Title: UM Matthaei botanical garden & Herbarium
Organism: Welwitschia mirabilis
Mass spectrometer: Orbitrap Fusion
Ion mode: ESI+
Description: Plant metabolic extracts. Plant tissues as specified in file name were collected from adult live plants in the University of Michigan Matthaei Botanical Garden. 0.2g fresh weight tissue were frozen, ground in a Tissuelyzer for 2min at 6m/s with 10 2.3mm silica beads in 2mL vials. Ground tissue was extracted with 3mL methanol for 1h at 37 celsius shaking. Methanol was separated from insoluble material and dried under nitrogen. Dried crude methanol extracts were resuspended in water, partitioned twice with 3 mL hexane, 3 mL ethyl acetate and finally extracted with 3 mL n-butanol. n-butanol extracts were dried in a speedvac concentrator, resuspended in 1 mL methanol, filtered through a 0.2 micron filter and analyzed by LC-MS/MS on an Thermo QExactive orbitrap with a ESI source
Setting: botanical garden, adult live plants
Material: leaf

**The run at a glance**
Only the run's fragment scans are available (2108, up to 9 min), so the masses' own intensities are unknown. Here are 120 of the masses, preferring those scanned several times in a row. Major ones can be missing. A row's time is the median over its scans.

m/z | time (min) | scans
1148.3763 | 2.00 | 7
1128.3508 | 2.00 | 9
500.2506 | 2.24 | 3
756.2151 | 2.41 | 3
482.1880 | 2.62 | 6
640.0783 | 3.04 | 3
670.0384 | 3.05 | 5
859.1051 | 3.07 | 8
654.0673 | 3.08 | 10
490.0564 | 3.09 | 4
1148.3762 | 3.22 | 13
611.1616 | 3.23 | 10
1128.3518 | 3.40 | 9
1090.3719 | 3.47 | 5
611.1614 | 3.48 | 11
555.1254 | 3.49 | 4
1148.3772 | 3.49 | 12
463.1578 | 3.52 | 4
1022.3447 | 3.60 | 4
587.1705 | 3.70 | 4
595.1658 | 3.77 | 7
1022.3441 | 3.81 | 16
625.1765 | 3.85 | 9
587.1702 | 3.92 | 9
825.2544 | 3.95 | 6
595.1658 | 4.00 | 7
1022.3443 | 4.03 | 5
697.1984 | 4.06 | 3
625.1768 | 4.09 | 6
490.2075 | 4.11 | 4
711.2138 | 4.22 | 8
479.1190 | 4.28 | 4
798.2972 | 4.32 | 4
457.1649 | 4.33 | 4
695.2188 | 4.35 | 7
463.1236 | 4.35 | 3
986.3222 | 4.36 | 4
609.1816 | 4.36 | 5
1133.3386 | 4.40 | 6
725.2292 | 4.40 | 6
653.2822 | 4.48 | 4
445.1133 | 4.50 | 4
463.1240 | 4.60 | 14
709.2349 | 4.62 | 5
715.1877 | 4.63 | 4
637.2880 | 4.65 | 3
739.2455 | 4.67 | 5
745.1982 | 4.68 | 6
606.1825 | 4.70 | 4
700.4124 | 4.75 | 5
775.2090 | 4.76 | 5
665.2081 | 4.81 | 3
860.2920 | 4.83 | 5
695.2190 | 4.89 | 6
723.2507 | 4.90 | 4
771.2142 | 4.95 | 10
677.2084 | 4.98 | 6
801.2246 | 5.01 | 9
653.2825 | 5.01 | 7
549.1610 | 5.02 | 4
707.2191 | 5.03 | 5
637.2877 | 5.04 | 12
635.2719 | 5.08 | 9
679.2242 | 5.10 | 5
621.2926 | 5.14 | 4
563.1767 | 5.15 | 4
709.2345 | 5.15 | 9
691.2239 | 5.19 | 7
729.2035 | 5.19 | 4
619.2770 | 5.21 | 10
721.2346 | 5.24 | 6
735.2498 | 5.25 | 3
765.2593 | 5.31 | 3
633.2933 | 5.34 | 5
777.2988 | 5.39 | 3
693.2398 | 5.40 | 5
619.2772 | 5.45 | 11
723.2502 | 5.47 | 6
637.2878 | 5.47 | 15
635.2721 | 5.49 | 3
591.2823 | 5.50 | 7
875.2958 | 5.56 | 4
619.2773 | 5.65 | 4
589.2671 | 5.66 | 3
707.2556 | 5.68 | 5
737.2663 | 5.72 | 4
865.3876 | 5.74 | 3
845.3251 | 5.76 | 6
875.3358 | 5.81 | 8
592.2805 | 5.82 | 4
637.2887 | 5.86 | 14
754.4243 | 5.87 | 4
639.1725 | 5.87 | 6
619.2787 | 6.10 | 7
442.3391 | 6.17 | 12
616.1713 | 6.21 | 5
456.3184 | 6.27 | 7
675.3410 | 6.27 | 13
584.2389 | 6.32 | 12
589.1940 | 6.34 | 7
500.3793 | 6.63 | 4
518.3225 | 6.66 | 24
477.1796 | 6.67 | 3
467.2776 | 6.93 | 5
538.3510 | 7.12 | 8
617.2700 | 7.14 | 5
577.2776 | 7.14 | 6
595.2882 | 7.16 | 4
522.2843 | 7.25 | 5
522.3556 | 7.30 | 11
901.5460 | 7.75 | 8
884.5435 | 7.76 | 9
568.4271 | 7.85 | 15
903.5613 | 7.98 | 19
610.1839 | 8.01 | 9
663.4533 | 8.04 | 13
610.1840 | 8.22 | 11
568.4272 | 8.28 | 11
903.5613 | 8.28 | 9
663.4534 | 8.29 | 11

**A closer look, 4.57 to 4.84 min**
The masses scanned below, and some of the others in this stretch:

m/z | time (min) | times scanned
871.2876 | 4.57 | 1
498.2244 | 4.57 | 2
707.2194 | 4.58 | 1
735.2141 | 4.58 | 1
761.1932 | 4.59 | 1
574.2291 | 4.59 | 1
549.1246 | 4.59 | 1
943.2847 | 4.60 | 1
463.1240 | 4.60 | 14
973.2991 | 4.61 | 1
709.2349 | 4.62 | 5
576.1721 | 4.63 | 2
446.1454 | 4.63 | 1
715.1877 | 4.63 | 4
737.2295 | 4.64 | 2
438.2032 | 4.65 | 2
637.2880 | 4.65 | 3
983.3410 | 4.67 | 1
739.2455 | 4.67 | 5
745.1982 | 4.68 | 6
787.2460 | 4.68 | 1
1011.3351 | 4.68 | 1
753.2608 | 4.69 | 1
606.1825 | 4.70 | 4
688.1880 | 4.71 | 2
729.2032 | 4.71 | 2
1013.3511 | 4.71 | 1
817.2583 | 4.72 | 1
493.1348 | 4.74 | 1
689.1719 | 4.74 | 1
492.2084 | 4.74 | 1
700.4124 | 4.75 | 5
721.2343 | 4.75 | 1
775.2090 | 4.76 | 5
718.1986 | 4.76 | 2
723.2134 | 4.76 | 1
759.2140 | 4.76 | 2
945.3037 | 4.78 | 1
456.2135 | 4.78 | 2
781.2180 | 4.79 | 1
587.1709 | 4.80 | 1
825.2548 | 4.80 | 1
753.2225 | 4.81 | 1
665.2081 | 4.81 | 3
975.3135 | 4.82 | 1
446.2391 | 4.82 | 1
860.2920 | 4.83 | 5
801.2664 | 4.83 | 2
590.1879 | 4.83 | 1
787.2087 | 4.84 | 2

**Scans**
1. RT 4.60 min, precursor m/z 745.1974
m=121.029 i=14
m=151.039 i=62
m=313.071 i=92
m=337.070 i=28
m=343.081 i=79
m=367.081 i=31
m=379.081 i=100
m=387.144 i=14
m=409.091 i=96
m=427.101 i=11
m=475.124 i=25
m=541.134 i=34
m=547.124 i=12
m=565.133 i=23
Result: Ion C35H37O18+, likely [M+H]+ of C35H36O18; structure open. Likely class: Flavonoids.

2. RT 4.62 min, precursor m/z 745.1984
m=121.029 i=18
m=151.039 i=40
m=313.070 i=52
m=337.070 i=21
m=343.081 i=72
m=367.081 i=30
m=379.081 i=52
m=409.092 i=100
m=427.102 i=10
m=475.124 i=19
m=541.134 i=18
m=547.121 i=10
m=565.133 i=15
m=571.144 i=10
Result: Ion C35H37O18+, likely [M+H]+ of C35H36O18; structure open. Likely class: Flavonoids.

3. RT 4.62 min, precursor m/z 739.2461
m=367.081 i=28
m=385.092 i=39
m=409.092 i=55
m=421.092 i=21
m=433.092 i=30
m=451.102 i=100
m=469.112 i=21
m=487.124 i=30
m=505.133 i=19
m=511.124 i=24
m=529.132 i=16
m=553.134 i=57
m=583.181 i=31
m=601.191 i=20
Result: Ion formula probably C34H43O18+. This scan alone may not settle the call. Some main peaks are unassigned, so the spectrum may be mixed.

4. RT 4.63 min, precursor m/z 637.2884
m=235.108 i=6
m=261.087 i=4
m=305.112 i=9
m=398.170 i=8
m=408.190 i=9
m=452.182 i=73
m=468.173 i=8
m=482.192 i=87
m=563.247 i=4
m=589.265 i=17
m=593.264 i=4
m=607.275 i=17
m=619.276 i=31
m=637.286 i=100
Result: Best formula C33H39F2N6O3P as [M+H]+; not identified further.

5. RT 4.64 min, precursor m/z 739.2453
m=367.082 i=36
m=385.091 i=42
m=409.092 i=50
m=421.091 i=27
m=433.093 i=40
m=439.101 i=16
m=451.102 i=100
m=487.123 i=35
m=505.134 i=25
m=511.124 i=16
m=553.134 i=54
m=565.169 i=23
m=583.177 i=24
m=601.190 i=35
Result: Ion formula probably C34H43O18+. This scan alone may not settle the call.

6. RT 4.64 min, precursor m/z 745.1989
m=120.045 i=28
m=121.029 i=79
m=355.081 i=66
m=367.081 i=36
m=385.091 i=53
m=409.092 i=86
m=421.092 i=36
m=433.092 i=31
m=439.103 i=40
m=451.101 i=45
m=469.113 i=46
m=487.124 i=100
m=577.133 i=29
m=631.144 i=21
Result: Ion C35H37O18+, likely [M+H]+ of C35H36O18; structure open. Likely class: Flavonoids.

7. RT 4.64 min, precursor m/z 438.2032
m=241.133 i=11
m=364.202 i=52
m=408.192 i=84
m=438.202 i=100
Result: Ion formula probably C24H28N3O5+.

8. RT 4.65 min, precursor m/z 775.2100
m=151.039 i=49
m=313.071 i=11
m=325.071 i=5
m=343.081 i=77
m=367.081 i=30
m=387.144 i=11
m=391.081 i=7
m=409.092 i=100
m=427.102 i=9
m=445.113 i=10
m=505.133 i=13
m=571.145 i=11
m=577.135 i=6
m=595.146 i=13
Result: Ion C36H39O19+, likely [M+H]+ of C36H38O19; structure open.
Ranked candidates for C36H38O19 [M+H]+: COc1cc(C(=O)OCC2OC(OC3C(c4c(OC)cc5oc(-c6ccc(O)c(O)c6)cc(=O)c5c4O)OC(CO)C(O)C3O)C(O)C(O)C2O)ccc1O (in silico): 13% | COc1cc(C(=O)OCC2OC(OC3C(c4c(O)cc5oc(-c6ccc(O)c(OC)c6)cc(=O)c5c4O)OC(CO)C(O)C3O)C(O)C(O)C2O)ccc1O (in silico): 8% | not listed: 79%

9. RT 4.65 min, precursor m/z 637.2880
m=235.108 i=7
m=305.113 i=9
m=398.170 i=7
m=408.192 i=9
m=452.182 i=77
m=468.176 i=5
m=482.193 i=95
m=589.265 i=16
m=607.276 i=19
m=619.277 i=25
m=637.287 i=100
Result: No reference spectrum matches. Formula candidates: C33H41N4O9+, score 0.20. Neutral losses: H2O to 619.277, CH2O to 607.276.

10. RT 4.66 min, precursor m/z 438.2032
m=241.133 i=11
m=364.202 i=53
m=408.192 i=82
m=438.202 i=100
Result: Ion formula probably C24H28N3O5+.

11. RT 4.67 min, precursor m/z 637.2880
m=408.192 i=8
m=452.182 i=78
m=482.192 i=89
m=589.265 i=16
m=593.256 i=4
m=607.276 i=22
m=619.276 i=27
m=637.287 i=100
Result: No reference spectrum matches. Formula candidates: C33H41N4O9+, score 0.19. Neutral losses: H2O to 619.276, CH2O to 607.276.

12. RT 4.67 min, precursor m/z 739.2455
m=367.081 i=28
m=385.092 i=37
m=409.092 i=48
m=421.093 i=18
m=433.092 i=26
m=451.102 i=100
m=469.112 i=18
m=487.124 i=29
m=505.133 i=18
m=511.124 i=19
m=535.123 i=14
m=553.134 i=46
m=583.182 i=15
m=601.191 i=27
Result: Composition C34H43O18+; not identified further. This scan alone may not settle the call.

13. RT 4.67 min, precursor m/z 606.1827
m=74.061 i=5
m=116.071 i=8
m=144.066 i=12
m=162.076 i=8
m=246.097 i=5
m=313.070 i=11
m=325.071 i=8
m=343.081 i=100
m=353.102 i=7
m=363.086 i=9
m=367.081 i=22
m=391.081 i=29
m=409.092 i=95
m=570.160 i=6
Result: Ion C28H32NO14+, likely [M+H]+ of C28H31NO14; structure open. Likely class: Flavonoids.

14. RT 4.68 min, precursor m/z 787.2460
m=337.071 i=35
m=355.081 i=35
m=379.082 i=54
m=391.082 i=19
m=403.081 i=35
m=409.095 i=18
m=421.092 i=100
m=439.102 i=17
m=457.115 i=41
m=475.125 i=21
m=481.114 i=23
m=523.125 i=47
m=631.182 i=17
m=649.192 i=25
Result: Ion C38H43O18+, likely [M+H]+ of C38H42O18; structure open.

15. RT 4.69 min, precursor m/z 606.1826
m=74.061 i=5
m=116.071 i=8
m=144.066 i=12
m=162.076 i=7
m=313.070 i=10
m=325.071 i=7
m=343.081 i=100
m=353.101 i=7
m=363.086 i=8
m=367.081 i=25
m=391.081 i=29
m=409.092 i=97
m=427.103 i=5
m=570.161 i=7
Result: Ion C28H32NO14+, likely [M+H]+ of C28H31NO14; structure open. Likely class: Flavonoids.

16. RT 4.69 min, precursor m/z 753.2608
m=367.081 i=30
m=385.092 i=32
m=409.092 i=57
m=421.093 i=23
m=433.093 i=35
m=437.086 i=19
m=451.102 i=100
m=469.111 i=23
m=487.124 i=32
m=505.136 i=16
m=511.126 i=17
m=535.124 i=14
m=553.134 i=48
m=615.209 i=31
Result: Ion C33H46NaO18+, likely [M+Na]+ of C33H46O18; structure open. This scan alone may not settle the call.

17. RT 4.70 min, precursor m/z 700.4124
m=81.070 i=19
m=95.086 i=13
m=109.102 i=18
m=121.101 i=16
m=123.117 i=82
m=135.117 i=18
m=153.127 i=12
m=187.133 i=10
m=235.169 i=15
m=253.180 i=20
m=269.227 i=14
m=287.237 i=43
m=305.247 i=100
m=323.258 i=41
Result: Ion C32H62NO15+, likely [M+NH4]+ of C32H58O15; structure open. Likely class: Prenol lipids.

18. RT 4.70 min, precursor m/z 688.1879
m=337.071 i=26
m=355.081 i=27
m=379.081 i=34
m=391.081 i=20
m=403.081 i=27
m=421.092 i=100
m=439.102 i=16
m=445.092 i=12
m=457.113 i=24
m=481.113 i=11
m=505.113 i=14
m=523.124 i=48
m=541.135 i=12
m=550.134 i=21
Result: Ion formula probably C32H34NO16+.

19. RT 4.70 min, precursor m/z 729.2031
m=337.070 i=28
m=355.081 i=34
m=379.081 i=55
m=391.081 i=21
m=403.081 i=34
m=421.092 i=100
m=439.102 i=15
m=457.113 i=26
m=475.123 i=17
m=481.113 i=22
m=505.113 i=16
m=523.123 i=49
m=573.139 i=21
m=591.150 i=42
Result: Ion C35H37O17+, likely [M+H]+ of C35H36O17; structure open. Likely class: Flavonoids.

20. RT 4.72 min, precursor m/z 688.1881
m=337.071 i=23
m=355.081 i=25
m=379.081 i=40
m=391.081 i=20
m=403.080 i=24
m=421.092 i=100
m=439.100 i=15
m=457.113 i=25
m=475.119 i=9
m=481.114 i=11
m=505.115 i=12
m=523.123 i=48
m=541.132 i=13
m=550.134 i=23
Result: Ion formula probably C32H34NO16+.

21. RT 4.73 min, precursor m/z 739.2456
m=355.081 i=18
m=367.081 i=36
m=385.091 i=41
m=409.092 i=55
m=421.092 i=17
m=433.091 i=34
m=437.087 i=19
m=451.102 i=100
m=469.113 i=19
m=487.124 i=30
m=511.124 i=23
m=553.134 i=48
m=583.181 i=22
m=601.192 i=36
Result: Composition C34H43O18+; not identified further. This scan alone may not settle the call.

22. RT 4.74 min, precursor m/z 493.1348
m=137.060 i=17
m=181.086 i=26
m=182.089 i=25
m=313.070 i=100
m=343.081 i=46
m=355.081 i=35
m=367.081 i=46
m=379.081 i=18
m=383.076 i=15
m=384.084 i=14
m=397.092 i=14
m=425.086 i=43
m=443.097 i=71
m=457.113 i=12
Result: Composition C23H25O12+; not identified further.

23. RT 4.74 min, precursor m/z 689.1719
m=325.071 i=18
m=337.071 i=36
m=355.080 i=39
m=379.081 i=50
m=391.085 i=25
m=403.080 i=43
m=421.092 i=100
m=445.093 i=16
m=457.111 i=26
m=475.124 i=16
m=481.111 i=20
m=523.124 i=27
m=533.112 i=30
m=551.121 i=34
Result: Ion formula probably C32H33O17+.

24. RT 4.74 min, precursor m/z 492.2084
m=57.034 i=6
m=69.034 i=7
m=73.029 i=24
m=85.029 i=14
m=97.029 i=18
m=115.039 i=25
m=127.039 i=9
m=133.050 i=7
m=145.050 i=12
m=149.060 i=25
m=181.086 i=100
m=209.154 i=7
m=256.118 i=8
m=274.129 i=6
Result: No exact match. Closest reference: Gaultherin, COC(=O)c1ccccc1OC1OC(COC2OCC(O)C(O)C2O)C(O)C(O)C1O ([M+NH4]+ 464.1763), shifted by +28.0313 (+C2H4). 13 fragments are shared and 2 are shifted. Ion C21H34NO12+, neutral C21H30O12. Treat the relationship as a lead only.

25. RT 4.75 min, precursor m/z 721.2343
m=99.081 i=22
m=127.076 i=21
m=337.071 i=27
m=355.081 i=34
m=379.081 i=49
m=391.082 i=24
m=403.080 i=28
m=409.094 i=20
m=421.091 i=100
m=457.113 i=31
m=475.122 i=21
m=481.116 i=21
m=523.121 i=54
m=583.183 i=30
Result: Ion formula probably C34H41O17+.

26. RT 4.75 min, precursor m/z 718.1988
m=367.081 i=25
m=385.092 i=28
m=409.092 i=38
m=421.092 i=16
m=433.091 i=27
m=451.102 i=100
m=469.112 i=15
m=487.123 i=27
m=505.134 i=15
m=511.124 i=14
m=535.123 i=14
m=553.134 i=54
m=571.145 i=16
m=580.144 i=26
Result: Composition C33H36NO17+; not identified further.

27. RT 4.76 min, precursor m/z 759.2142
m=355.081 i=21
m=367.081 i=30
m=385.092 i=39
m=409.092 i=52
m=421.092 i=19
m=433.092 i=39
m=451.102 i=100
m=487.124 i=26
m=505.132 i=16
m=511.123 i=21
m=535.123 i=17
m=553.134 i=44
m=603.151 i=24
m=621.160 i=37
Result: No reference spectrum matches. Formula candidates: C34H40NaO18+, score 0.19.

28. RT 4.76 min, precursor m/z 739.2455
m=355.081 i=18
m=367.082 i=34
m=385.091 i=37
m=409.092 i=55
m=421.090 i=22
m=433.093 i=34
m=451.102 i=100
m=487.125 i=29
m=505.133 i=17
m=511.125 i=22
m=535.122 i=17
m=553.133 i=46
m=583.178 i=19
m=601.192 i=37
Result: Ion formula probably C34H43O18+. This scan alone may not settle the call.

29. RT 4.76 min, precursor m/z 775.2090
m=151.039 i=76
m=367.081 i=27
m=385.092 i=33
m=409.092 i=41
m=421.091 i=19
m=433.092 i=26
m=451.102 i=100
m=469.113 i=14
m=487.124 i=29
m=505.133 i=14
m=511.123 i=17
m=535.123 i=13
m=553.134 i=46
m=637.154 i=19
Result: Ion C36H39O19+, likely [M+H]+ of C36H38O19; structure open. Likely class: Flavonoids.
Ranked candidates for C36H38O19 [M+H]+: COc1cc(C(=O)OC2C(c3c(O)c(C4OC(CO)C(O)C(O)C4O)c(O)c4c(=O)cc(-c5ccc(O)c(OC)c5)oc34)OC(CO)C(O)C2O)ccc1O (in silico): 16% | not listed: 84%

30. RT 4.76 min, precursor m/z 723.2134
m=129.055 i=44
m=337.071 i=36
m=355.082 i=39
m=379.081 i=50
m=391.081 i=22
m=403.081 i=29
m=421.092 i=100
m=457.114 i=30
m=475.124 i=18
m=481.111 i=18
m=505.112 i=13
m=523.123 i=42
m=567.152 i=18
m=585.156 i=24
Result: Ion C33H39O18+, likely [M+H]+ of C33H38O18; structure open. Likely class: Flavonoids.

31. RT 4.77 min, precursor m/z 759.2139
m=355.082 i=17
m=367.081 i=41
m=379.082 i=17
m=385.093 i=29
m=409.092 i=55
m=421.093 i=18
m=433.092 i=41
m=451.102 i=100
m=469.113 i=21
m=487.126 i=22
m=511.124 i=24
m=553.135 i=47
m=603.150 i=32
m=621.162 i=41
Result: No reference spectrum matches. Formula candidates: C36H39O18+, score 0.85. Top candidate: [M+H]+ of C36H38O18.

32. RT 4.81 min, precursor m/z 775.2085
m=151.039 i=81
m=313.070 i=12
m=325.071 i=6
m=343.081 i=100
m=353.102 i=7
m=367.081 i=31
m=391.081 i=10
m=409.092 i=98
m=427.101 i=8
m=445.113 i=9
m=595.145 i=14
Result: Ion C36H39O19+, likely [M+H]+ of C36H38O19; structure open.
Ranked candidates for C36H38O19 [M+H]+: COc1cc(C(=O)OCC2OC(OC3C(c4c(OC)cc5oc(-c6ccc(O)c(O)c6)cc(=O)c5c4O)OC(CO)C(O)C3O)C(O)C(O)C2O)ccc1O (in silico): 13% | COc1cc(C(=O)OCC2OC(OC3C(c4c(O)cc5oc(-c6ccc(O)c(OC)c6)cc(=O)c5c4O)OC(CO)C(O)C3O)C(O)C(O)C2O)ccc1O (in silico): 8% | not listed: 79%

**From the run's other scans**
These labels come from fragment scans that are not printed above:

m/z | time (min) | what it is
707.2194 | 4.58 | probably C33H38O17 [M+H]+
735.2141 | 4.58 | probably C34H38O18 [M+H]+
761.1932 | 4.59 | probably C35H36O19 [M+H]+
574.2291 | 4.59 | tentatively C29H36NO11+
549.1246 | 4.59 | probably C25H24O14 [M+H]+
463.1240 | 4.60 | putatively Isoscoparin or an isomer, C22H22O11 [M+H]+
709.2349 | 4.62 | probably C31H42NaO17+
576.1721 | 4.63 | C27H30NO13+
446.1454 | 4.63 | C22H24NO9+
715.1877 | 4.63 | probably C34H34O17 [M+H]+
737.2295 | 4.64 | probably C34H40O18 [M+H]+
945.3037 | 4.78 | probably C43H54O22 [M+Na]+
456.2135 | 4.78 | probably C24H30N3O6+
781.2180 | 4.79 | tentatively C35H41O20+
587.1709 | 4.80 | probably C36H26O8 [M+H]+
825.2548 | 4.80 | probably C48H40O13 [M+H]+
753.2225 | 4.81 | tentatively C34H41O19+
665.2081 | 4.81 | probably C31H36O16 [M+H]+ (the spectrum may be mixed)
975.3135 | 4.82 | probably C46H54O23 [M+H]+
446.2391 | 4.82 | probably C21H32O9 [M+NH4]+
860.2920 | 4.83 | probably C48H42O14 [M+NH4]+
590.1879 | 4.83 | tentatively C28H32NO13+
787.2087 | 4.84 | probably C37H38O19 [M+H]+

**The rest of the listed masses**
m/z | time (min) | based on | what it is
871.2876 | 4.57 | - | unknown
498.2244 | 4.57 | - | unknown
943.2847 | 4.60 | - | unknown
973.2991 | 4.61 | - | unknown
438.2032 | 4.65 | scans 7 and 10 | tentatively C24H28N3O5+
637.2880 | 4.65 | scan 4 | probably C33H39F2N6O3P [M+H]+
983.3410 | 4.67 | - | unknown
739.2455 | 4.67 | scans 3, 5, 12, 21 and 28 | tentatively C34H43O18+ (the spectrum may be mixed)
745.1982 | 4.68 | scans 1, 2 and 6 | probably C35H36O18 [M+H]+
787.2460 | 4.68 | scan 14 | probably C38H42O18 [M+H]+
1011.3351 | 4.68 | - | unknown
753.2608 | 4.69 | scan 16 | probably C33H46O18 [M+Na]+
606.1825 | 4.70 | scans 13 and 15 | probably C28H31NO14 [M+H]+
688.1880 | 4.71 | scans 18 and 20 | tentatively C32H34NO16+
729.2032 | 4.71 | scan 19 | probably C35H36O17 [M+H]+
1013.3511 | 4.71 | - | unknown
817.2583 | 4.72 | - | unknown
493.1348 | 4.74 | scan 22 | C23H25O12+
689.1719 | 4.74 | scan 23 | tentatively C32H33O17+
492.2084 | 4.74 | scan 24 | probably C21H30O12 [M+NH4]+
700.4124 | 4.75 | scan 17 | probably C32H58O15 [M+NH4]+
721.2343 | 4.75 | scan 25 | tentatively C34H41O17+
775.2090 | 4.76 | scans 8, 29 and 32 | probably C36H38O19 [M+H]+
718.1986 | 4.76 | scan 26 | C33H36NO17+
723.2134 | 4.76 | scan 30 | probably C33H38O18 [M+H]+
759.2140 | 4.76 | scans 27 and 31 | unknown
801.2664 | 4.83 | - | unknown